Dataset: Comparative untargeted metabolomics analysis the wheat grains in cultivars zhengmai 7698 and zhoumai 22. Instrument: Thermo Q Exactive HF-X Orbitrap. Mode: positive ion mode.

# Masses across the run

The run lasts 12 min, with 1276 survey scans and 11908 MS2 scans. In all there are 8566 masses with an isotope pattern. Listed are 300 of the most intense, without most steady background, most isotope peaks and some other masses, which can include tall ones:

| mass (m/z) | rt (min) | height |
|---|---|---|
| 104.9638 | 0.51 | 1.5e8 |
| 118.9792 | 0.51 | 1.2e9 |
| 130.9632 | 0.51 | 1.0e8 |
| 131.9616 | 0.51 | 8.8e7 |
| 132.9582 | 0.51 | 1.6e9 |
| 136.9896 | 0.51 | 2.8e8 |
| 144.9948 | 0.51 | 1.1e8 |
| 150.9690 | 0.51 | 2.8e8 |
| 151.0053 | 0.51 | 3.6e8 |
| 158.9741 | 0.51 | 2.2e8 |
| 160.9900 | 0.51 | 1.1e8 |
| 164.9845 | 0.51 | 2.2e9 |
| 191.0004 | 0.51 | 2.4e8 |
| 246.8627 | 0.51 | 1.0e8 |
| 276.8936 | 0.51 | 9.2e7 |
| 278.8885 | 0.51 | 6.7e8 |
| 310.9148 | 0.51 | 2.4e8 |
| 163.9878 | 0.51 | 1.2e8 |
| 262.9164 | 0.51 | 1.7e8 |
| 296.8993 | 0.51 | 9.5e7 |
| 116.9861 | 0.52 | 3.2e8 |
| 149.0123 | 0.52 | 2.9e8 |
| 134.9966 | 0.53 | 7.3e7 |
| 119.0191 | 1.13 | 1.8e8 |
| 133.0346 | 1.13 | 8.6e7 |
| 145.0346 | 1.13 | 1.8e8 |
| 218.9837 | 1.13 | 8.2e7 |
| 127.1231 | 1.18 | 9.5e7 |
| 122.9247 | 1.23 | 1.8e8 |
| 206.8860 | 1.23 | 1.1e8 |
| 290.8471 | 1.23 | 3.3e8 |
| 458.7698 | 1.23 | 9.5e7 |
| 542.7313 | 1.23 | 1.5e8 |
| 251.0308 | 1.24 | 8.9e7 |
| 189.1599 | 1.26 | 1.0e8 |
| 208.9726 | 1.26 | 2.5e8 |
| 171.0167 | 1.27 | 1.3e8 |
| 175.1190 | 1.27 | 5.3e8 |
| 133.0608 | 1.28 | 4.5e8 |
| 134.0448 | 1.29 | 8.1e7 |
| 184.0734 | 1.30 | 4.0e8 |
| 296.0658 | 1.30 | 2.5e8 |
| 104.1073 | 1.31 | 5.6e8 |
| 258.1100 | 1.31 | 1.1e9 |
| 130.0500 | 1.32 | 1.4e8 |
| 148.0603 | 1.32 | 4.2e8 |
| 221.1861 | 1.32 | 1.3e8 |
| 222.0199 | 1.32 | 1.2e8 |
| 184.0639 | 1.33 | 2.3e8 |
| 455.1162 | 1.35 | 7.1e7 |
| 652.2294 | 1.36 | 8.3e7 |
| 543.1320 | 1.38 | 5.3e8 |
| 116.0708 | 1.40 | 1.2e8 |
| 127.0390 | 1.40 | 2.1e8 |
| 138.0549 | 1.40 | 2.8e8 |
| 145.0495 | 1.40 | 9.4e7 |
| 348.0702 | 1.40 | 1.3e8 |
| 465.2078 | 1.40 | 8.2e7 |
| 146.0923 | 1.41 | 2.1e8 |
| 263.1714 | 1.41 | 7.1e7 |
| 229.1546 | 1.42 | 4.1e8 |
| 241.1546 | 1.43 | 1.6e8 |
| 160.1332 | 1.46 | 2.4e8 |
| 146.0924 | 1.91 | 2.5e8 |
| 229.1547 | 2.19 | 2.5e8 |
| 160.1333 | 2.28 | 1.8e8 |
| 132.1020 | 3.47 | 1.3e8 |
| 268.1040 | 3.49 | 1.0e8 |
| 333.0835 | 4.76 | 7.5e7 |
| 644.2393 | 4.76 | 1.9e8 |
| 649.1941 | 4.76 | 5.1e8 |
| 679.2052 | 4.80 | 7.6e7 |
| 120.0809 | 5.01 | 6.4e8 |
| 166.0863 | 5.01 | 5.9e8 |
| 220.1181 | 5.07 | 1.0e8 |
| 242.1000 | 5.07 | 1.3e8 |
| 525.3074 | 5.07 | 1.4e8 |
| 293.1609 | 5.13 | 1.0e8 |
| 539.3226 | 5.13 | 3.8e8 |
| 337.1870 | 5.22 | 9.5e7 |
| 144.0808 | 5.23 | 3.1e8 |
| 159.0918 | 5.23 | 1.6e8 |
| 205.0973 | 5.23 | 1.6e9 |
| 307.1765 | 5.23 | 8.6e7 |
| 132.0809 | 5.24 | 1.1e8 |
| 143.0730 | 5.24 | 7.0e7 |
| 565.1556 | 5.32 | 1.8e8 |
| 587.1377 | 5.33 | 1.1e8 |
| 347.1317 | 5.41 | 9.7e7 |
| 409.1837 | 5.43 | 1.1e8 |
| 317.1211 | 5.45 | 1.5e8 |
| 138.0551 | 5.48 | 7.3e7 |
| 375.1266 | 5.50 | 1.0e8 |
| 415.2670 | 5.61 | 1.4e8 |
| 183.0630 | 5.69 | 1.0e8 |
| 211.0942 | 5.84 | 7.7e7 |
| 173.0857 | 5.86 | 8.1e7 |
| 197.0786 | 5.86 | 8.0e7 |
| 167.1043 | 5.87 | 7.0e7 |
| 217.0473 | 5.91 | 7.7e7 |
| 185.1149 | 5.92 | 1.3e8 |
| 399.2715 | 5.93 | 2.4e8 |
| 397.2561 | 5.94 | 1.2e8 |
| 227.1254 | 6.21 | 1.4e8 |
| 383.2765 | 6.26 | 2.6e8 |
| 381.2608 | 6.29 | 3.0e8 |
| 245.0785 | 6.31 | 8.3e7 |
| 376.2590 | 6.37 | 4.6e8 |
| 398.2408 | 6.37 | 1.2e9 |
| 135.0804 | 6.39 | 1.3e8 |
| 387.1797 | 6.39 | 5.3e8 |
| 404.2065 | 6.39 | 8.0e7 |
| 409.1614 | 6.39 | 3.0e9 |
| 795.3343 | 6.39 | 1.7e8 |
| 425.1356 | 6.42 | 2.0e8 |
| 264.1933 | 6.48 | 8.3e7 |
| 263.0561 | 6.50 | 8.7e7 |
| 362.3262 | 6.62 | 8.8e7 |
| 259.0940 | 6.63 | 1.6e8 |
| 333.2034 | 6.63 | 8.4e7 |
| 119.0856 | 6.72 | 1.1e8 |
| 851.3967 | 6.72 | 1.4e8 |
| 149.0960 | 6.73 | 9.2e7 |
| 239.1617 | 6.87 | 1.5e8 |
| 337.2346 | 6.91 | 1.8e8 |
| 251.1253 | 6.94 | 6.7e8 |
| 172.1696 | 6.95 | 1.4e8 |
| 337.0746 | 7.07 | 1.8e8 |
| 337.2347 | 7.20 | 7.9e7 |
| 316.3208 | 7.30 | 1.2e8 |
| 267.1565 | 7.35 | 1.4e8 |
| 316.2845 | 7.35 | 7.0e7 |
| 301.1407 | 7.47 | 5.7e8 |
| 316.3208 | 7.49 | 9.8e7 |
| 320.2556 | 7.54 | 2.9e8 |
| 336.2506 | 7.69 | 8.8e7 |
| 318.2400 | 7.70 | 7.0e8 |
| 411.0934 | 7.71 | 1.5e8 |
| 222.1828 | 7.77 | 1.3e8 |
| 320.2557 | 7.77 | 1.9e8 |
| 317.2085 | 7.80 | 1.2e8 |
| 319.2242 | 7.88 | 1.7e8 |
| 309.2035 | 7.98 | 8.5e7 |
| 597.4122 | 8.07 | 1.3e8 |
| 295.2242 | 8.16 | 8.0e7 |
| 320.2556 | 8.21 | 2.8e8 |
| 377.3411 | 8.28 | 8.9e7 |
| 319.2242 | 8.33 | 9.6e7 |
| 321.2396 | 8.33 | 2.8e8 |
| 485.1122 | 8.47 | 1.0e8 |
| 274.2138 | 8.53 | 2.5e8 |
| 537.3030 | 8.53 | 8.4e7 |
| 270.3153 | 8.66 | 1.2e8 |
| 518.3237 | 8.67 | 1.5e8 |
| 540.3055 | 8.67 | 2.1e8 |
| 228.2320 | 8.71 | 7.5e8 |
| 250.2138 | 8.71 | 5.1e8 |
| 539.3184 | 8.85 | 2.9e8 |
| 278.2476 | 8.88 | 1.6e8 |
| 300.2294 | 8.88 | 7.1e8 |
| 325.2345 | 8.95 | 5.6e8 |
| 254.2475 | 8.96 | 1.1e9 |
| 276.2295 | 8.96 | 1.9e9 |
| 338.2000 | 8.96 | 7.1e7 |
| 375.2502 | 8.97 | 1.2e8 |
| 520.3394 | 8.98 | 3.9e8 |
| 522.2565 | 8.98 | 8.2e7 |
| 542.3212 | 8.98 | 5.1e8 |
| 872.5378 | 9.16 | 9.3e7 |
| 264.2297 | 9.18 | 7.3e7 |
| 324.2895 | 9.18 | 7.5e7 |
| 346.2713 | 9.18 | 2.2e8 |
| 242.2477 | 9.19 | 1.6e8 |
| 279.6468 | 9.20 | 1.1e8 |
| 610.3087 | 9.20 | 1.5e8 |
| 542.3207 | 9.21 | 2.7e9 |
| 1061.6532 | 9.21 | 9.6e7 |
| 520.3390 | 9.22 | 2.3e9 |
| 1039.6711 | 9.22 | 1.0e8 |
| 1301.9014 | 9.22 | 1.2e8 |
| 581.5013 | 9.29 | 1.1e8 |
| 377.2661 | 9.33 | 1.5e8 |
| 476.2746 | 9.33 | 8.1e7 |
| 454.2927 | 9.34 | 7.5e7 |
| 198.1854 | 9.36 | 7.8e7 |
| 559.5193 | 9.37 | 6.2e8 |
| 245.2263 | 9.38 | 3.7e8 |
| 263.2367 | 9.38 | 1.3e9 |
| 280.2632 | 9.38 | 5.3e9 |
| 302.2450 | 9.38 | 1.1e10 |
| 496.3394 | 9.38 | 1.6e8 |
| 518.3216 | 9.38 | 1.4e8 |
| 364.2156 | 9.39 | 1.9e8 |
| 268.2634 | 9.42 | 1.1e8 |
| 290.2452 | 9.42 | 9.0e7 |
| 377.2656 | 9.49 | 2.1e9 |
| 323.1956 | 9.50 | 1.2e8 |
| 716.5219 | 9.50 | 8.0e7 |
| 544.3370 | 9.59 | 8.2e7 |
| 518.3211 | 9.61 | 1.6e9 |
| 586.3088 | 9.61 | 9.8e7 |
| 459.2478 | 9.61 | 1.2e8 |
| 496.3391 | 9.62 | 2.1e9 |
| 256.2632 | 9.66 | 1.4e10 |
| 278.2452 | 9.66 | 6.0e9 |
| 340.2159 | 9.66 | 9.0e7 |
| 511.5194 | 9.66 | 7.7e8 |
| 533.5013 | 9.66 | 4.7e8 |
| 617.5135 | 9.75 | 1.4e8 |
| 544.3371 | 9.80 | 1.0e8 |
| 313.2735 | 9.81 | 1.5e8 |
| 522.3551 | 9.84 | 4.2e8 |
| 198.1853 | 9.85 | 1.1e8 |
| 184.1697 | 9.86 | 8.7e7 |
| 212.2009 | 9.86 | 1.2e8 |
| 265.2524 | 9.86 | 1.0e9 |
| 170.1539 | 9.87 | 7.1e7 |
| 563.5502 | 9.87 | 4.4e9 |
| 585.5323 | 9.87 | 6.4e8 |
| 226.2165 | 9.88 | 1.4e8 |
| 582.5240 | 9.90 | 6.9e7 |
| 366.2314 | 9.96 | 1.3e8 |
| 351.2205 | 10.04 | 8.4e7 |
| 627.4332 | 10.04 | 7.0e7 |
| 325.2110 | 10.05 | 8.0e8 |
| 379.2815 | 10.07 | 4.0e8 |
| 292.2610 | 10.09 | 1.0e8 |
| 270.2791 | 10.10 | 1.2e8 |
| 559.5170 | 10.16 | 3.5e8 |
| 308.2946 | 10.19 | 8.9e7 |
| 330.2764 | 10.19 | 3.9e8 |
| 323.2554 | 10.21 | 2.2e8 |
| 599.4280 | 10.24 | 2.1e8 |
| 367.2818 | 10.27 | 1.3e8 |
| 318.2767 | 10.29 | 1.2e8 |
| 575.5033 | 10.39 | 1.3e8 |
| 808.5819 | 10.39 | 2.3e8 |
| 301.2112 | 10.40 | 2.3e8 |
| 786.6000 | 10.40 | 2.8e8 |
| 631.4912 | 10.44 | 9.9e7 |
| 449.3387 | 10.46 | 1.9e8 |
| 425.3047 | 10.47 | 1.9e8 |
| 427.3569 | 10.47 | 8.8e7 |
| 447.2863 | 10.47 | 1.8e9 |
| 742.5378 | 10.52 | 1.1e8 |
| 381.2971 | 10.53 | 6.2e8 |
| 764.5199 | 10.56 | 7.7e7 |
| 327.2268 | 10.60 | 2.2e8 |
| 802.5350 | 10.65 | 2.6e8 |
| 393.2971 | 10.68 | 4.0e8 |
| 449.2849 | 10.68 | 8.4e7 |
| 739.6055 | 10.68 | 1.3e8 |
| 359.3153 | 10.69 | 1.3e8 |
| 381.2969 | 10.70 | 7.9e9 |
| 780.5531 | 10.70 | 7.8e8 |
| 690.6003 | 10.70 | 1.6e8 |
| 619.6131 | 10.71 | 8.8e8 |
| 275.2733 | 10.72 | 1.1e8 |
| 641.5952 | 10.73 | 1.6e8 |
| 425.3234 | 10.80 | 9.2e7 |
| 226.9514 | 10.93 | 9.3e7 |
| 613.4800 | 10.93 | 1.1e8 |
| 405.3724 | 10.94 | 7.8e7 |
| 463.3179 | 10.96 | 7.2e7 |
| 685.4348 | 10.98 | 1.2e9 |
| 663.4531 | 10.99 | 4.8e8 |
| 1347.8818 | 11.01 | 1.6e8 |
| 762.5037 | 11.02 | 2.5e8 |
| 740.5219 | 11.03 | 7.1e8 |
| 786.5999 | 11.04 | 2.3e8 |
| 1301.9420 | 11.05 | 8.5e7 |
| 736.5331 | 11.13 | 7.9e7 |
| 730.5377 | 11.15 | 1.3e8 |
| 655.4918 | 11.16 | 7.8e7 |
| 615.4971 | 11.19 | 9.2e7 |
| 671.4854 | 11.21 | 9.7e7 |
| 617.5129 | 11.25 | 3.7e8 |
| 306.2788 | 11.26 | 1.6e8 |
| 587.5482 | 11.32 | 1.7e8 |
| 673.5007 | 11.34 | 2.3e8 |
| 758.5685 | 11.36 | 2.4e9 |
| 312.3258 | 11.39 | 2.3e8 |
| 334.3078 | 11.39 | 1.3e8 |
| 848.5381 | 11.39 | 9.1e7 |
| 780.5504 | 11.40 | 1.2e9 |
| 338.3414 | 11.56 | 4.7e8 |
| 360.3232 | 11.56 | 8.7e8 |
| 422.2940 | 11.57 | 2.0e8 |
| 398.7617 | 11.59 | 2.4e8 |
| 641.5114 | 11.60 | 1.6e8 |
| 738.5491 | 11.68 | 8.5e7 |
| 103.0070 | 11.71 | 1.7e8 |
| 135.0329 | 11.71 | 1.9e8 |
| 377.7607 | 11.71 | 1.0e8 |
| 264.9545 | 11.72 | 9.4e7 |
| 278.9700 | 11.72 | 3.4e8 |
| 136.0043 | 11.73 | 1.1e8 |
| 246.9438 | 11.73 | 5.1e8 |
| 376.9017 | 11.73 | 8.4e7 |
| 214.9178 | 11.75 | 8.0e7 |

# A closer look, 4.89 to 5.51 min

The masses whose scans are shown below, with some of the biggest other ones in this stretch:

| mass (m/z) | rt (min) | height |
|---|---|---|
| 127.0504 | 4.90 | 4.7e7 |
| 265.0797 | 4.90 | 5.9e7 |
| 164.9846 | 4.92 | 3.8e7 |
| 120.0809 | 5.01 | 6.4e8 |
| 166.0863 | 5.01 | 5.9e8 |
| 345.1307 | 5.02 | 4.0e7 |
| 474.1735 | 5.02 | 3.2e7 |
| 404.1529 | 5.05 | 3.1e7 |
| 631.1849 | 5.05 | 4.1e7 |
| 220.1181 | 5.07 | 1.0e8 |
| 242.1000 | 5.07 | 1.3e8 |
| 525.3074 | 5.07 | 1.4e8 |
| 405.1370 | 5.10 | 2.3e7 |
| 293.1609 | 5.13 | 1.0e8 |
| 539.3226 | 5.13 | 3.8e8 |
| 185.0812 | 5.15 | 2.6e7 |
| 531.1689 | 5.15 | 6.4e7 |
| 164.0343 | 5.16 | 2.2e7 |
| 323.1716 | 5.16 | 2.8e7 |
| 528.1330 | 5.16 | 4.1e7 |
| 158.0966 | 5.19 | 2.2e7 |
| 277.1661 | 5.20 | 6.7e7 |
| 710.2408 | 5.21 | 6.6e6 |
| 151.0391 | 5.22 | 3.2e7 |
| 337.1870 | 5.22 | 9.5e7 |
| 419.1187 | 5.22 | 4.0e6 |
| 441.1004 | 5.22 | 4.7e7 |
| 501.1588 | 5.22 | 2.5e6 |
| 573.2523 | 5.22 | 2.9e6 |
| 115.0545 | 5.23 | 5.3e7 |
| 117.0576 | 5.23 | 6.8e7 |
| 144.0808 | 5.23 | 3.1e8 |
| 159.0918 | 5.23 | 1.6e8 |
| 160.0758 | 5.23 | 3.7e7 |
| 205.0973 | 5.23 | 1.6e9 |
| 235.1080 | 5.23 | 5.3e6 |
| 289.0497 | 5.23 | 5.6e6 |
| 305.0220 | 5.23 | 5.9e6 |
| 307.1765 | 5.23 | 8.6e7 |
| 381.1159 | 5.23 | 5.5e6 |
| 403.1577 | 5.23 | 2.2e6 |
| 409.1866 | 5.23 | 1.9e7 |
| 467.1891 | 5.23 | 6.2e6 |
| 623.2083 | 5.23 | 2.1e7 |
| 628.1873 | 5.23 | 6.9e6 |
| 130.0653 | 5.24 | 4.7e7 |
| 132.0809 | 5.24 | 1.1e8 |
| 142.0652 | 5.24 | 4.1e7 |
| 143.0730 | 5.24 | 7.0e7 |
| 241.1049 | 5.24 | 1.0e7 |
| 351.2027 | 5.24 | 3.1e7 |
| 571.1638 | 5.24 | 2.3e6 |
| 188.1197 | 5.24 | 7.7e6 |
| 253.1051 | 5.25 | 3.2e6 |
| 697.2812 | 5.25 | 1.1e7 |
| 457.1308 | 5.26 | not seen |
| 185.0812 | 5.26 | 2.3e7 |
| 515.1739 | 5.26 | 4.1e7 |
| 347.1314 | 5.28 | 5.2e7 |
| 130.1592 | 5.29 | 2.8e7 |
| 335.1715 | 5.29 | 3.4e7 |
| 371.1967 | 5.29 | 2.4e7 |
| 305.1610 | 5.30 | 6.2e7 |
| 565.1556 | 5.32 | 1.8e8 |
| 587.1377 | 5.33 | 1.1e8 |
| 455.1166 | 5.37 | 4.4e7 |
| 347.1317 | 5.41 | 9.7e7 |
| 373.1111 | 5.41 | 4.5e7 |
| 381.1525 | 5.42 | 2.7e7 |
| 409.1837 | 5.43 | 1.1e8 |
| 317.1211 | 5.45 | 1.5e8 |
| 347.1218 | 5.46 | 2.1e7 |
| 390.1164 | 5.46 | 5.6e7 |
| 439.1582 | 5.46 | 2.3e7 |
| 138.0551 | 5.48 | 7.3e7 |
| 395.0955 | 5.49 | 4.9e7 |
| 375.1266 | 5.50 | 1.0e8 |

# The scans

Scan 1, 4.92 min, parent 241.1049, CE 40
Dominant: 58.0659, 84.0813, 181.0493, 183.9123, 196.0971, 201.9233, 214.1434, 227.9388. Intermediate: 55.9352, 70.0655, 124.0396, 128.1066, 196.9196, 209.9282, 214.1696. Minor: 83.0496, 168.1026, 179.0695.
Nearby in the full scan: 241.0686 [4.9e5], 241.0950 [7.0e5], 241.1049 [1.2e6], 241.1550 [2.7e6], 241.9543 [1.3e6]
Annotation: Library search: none. Formula: undetermined. Small ions: 84.0813 C5H10N+, 83.0496 C5H7O+, 70.0655 C4H8N+, 58.0659 C3H8N+. The spectrum may be mixed.

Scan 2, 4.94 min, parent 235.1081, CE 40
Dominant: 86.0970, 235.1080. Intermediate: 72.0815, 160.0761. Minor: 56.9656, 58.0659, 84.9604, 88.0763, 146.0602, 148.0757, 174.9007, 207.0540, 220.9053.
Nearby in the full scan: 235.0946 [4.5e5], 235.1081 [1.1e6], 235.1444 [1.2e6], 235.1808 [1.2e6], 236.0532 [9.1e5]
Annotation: Ion formula C12H15N2O3+; adduct and structure open. This scan alone may not settle the call. The spectrum may be mixed.

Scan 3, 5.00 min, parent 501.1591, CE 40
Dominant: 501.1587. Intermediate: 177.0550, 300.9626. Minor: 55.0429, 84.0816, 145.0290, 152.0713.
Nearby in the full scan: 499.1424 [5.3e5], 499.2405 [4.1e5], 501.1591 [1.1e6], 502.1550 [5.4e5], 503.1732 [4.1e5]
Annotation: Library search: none. Formula: undetermined. Precursor loses C12H20O10 to 177.0550. Small ions: 152.0713 C8H10NO2+, 84.0816 C5H10N+.

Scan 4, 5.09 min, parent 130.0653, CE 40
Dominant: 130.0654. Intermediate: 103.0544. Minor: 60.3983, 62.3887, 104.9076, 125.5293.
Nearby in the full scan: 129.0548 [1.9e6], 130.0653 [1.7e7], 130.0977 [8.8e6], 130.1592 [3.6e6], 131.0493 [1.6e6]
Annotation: Ion formula C9H8N+; adduct and structure open. This scan alone may not settle the call.

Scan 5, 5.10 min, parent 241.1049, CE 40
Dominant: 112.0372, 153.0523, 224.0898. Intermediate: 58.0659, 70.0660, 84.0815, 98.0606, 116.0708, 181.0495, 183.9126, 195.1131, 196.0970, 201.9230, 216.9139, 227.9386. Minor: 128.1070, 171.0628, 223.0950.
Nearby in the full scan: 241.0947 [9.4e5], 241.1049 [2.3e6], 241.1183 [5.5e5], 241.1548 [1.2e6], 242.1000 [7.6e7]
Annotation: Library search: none. Formula: undetermined. Small ions: 116.0708 C5H10NO2+, 98.0606 C5H8NO+, 84.0815 C5H10N+, 70.0660 C4H8N+, 58.0659 C3H8N+. The spectrum may be mixed.

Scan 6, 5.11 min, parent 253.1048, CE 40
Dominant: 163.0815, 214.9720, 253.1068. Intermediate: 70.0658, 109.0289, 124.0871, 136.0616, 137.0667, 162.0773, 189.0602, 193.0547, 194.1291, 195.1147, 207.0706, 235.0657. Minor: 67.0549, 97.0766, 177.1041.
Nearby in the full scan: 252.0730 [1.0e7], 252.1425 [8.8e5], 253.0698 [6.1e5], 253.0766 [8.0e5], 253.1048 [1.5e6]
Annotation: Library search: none. Formula: undetermined. Small ions: 124.0871 C6H10N3+, 97.0766 C5H9N2+, 70.0658 C4H8N+, 67.0549 C5H7+. The spectrum may be mixed.

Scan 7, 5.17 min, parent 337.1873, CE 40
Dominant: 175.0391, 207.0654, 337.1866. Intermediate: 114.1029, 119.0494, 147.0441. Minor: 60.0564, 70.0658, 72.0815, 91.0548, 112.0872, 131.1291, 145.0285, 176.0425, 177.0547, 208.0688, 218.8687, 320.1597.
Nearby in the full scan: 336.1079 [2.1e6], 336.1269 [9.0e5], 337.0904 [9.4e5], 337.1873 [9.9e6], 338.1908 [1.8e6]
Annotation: Tentatively Sinapoylagmatine, COc1cc(C=CC(=O)NCCCCN=C(N)N)cc(OC)c1O (C16H24N4O4, [M+H]+). (p = 0.64). Class: Cinnamic acids and derivatives.
Ranked candidates for C16H24N4O4 [M+H]+: Sinapoylagmatine, COc1cc(C=CC(=O)NCCCCN=C(N)N)cc(OC)c1O (0.64) | something else (0.36)

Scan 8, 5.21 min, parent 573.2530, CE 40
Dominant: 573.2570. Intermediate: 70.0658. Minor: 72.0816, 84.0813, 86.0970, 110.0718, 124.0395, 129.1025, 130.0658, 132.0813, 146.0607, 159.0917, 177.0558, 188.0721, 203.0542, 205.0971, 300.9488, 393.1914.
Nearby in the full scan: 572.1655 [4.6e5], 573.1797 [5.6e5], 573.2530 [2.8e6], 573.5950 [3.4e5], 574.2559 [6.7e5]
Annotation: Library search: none. Candidate ion formulas, none certain: C21H42N4O12P+, score 0.36. Precursor loses C6H12O6 to 393.1914. Small ions: 159.0917 C10H11N2+, 86.0970 C5H12N+, 84.0813 C5H10N+, 72.0816 C4H10N+, 70.0658 C4H8N+.

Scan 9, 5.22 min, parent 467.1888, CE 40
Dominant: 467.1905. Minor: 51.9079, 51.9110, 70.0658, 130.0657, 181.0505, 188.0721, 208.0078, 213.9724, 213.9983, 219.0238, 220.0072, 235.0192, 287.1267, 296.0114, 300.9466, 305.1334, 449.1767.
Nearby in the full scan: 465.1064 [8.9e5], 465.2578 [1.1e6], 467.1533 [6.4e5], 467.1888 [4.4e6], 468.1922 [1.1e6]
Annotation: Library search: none. Formula: undetermined. Precursor loses C6H12O6 to 287.1267. Small ions: 130.0657 C9H8N+, 70.0658 C4H8N+.

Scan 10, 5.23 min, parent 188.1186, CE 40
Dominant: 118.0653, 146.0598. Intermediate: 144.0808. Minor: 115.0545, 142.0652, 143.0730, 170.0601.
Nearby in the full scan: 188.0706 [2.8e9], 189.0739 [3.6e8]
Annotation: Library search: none. Formula: undetermined. Small ions: 144.0808 C10H10N+, 142.0652 C10H8N+, 118.0653 C8H8N+. The spectrum may be mixed.

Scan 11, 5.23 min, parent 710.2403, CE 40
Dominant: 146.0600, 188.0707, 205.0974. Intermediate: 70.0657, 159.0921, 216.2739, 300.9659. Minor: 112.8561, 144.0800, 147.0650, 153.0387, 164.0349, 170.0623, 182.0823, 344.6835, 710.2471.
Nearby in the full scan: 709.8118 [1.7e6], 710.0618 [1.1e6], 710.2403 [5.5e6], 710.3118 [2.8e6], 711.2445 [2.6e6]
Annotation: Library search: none. Formula: undetermined. Small ions: 159.0921 C10H11N2+, 70.0657 C4H8N+. The spectrum may be mixed.

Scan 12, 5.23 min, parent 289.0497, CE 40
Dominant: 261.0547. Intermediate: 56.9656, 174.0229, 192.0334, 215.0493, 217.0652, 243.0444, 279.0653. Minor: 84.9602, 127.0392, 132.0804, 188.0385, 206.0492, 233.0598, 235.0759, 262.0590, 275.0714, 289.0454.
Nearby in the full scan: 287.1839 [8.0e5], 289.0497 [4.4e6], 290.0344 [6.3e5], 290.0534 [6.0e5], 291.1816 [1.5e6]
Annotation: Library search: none. Formula: undetermined. Precursor loses CO to 261.0547, CH2O2 to 243.0444, C2H2O3 to 215.0493. Small ions: 127.0392 C6H7O3+.

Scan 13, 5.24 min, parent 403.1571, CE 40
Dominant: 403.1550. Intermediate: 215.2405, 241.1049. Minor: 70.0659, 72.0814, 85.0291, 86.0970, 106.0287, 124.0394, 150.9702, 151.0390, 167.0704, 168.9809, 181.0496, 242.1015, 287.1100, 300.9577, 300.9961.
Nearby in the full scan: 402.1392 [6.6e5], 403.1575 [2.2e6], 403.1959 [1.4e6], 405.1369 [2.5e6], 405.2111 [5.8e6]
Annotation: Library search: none. Formula: undetermined. Precursor loses C6H10O5 to 241.1049. Small ions: 86.0970 C5H12N+, 85.0291 C4H5O2+, 72.0814 C4H10N+, 70.0659 C4H8N+.

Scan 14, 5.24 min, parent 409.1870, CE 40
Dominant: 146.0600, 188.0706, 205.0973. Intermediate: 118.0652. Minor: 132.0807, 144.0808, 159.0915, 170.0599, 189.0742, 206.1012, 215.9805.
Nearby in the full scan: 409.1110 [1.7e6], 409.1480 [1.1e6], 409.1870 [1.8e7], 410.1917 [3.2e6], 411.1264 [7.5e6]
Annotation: Ion formula C22H25N4O4+; adduct and structure open. (p = 0.99)

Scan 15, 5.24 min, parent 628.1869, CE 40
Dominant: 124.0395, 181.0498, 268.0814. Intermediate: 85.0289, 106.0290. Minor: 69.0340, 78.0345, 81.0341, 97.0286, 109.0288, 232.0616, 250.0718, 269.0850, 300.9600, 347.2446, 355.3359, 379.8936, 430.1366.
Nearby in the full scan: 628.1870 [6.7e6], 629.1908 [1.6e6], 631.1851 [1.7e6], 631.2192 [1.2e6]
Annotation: C27H34NO16+; most likely C27H33NO16 as [M+H]+. No structure assigned. (p = 0.86)

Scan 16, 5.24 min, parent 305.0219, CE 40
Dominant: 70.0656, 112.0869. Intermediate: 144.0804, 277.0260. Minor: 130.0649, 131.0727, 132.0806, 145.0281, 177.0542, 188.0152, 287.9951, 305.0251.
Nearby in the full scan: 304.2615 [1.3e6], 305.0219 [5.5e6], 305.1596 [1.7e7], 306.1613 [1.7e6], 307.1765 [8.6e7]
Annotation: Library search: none. Formula: undetermined. Small ions: 130.0649 C9H8N+, 70.0656 C4H8N+. The spectrum may be mixed.

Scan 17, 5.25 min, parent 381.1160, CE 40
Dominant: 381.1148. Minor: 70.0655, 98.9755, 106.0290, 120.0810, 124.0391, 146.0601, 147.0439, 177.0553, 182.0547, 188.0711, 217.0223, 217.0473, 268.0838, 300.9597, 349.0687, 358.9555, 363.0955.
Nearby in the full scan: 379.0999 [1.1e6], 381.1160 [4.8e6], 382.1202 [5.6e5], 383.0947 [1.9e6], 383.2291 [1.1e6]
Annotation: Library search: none. Formula: undetermined. Small ions: 120.0810 C8H10N+, 70.0655 C4H8N+.

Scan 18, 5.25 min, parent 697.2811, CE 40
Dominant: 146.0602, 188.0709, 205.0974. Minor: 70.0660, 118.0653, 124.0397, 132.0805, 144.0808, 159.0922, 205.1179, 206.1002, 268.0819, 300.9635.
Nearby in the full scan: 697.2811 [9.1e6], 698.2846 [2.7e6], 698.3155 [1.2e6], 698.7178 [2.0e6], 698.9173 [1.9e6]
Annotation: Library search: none. Candidate ion formulas, none certain: C24H49N4O17S+, score 0.52. Small ions: 159.0922 C10H11N2+, 144.0808 C10H10N+, 132.0805 C9H10N+, 124.0397 C6H6NO2+, 118.0653 C8H8N+.

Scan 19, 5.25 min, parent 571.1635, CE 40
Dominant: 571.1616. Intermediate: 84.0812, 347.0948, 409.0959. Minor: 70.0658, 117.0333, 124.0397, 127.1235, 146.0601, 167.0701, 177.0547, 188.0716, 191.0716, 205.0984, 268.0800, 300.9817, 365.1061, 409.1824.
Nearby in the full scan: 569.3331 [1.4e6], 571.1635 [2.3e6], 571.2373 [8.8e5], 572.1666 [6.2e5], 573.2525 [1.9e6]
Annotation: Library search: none. Formula: undetermined. Small ions: 127.1235 C7H15N2+, 124.0397 C6H6NO2+, 84.0812 C5H10N+, 70.0658 C4H8N+.

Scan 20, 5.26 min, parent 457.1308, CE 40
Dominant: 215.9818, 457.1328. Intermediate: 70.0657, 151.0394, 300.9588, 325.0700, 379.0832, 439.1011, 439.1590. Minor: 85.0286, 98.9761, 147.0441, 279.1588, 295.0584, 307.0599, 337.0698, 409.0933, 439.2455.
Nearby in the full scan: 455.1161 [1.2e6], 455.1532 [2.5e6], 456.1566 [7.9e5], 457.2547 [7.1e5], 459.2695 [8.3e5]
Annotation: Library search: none. Formula: undetermined. Small ions: 85.0286 C4H5O2+, 70.0657 C4H8N+.

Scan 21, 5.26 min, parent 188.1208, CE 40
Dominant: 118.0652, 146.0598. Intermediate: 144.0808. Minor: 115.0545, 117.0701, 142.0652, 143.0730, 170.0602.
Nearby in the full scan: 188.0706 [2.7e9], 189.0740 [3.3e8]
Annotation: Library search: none. Formula: undetermined. The spectrum may be mixed.

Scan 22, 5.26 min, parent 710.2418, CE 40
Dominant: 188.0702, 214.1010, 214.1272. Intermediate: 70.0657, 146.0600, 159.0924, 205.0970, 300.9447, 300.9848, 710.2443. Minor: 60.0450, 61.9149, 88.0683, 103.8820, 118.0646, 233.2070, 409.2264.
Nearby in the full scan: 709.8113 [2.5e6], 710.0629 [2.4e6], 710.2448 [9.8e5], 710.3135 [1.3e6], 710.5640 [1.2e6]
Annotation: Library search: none. Formula: undetermined. Small ions: 159.0924 C10H11N2+, 70.0657 C4H8N+, 60.0450 C2H6NO+. The spectrum may be mixed.

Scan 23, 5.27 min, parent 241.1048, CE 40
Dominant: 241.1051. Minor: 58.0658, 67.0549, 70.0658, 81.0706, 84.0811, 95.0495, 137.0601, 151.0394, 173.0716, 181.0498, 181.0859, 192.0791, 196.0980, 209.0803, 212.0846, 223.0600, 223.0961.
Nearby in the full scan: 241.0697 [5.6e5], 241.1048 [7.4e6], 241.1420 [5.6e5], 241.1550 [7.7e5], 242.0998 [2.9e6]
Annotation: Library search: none. Formula: undetermined. Precursor loses CH4O to 209.0803. Small ions: 84.0811 C5H10N+, 81.0706 C6H9+, 70.0658 C4H8N+, 67.0549 C5H7+, 58.0658 C3H8N+.

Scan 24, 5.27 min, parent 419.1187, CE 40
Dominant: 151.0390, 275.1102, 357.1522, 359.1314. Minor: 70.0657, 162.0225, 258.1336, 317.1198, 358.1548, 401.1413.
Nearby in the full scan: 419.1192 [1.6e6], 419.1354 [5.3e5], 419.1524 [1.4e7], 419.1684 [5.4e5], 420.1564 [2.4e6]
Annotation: C17H23O12+; most likely C17H22O12 as [M+H]+. No structure assigned. The spectrum may be mixed.

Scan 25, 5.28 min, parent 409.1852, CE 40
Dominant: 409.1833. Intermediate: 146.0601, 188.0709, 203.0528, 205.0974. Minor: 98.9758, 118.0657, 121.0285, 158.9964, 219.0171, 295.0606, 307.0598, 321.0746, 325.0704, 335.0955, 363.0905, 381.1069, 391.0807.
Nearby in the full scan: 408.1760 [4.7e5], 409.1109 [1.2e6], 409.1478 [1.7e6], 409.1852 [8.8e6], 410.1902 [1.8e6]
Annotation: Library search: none. Formula: undetermined. Small ions: 118.0657 C8H8N+.

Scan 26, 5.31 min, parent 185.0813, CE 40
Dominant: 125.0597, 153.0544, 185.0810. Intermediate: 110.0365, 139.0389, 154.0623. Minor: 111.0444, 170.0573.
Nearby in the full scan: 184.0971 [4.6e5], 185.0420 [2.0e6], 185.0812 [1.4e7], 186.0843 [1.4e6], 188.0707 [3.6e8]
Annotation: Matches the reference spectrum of 3,4,5-Trimethoxyphenol. Formula C9H12O4, ion [M+H]+, structure COc1cc(O)cc(OC)c1OC.

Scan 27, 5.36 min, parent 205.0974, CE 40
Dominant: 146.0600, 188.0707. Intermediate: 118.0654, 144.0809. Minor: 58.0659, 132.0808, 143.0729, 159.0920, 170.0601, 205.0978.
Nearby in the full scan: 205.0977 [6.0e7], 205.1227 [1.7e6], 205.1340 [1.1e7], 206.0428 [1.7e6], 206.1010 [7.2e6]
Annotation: Level 2: Tryptophan | C11H12N2O2 | [M+H]+ | NC(Cc1c[nH]c2ccccc12)C(=O)O Ambiguous: O=C(O)CNCc1c[nH]c2ccccc12 fits too. (Indoles and derivatives)

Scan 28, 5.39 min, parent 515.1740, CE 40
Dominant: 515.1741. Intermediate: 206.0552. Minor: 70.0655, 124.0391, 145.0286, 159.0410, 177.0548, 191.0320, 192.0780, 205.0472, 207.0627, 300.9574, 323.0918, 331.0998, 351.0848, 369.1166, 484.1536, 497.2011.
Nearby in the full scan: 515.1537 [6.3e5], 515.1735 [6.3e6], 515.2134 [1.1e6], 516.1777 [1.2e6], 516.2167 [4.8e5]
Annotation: C21H32NaO13+; most likely C21H32O13 as [M+Na]+. No structure assigned. (p = 0.97)

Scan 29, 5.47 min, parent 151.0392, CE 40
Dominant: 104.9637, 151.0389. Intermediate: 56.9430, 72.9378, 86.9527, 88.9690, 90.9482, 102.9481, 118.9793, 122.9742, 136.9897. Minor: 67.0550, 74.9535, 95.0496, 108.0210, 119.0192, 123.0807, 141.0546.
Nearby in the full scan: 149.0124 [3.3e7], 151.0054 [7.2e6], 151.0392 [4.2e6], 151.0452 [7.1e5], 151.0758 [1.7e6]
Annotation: Best ion formula, uncertain: C8H7O3+. Much of the strong signal is not assigned to this ion. The spectrum may be mixed.

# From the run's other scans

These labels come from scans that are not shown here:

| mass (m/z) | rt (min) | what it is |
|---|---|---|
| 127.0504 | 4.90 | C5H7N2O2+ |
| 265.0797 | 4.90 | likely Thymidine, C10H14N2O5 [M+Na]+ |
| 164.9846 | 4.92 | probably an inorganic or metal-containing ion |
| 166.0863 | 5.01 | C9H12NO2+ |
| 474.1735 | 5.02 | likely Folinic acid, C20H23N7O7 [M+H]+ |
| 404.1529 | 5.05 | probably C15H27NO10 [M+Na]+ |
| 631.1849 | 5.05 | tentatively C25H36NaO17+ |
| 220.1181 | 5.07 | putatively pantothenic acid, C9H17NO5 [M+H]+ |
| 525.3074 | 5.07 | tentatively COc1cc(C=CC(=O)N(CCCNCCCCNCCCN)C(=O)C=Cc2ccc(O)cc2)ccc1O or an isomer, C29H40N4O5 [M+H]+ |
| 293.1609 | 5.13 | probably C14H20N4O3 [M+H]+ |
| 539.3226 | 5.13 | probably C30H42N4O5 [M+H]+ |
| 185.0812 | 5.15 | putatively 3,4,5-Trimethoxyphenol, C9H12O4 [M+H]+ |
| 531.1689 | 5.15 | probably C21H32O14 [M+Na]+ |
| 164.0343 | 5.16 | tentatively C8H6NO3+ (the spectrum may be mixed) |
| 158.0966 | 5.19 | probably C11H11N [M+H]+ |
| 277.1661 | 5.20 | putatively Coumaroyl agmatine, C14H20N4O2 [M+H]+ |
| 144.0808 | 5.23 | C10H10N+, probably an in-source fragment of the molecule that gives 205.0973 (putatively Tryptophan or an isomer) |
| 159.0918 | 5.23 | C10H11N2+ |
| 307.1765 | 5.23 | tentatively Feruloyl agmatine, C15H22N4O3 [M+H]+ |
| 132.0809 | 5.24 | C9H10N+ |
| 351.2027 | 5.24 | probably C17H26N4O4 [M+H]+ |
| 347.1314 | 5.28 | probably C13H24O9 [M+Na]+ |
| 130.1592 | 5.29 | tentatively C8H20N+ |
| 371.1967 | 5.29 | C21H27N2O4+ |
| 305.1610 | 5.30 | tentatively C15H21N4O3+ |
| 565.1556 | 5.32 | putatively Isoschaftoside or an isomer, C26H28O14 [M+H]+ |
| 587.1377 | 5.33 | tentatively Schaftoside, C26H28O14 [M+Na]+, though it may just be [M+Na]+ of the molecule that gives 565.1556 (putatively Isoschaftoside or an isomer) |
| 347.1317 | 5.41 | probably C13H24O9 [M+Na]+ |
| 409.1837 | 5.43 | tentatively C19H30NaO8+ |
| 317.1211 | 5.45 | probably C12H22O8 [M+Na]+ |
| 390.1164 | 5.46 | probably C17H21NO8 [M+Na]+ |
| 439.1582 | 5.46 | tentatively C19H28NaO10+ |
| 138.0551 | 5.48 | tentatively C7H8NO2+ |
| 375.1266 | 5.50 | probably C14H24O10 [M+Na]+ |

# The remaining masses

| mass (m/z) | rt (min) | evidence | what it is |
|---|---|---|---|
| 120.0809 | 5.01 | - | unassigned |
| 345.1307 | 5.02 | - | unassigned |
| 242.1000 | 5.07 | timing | probably [M+Na]+ of the molecule that gives 220.1181 (putatively pantothenic acid) |
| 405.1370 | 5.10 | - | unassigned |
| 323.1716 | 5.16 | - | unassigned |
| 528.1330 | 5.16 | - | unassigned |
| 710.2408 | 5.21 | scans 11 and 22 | unassigned |
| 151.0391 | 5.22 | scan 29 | tentatively C8H7O3+ (the spectrum may be mixed) |
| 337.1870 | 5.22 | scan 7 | tentatively Sinapoylagmatine, C16H24N4O4 [M+H]+ |
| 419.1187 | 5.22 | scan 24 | probably C17H22O12 [M+H]+ (the spectrum may be mixed) |
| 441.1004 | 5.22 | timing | probably [M+Na]+ of the molecule that gives 419.1187 (C17H22O12) |
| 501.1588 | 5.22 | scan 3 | unassigned |
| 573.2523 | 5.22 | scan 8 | unassigned |
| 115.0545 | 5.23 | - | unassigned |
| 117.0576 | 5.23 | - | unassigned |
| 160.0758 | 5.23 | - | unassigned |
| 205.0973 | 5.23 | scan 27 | putatively Tryptophan or an isomer, C11H12N2O2 [M+H]+ |
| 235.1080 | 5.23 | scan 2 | probably C12H15N2O3+ (the spectrum may be mixed) |
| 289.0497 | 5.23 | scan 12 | unassigned |
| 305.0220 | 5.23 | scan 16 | unassigned |
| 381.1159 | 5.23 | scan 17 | unassigned |
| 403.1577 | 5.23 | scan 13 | unassigned |
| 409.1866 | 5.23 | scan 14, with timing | probably [2M+H]+ of the molecule that gives 205.0973 (putatively Tryptophan or an isomer) |
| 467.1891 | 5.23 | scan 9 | unassigned |
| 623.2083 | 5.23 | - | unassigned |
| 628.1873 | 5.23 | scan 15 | probably C27H33NO16 [M+H]+ |
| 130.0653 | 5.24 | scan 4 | probably C9H8N+ |
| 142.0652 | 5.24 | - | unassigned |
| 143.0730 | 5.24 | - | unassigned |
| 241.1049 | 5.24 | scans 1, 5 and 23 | unassigned |
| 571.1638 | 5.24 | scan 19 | unassigned |
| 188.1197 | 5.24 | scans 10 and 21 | unassigned |
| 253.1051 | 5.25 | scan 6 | unassigned |
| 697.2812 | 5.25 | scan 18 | unassigned |
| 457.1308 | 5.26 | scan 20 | unassigned |
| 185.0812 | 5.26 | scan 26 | putatively 3,4,5-Trimethoxyphenol, C9H12O4 [M+H]+ |
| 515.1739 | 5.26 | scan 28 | probably C21H32O13 [M+Na]+ |
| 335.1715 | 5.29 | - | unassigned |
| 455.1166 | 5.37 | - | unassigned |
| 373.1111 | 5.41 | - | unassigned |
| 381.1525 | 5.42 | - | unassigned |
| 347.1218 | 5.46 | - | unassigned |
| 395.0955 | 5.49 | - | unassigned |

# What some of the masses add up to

- At 5.07 min, 2 masses probably come from one molecule, putatively pantothenic acid (C9H17NO5): 220.1181 [M+H]+ and 242.1000 [M+Na]+.
- At 5.22 min, 2 masses probably come from one molecule, C17H22O12: 419.1187 [M+H]+ and 441.1004 [M+Na]+.
- At 5.23 min, 3 masses probably come from one molecule, putatively Tryptophan or an isomer (C11H12N2O2): 205.0973 [M+H]+, 409.1866 [2M+H]+ and 144.0808 fragment.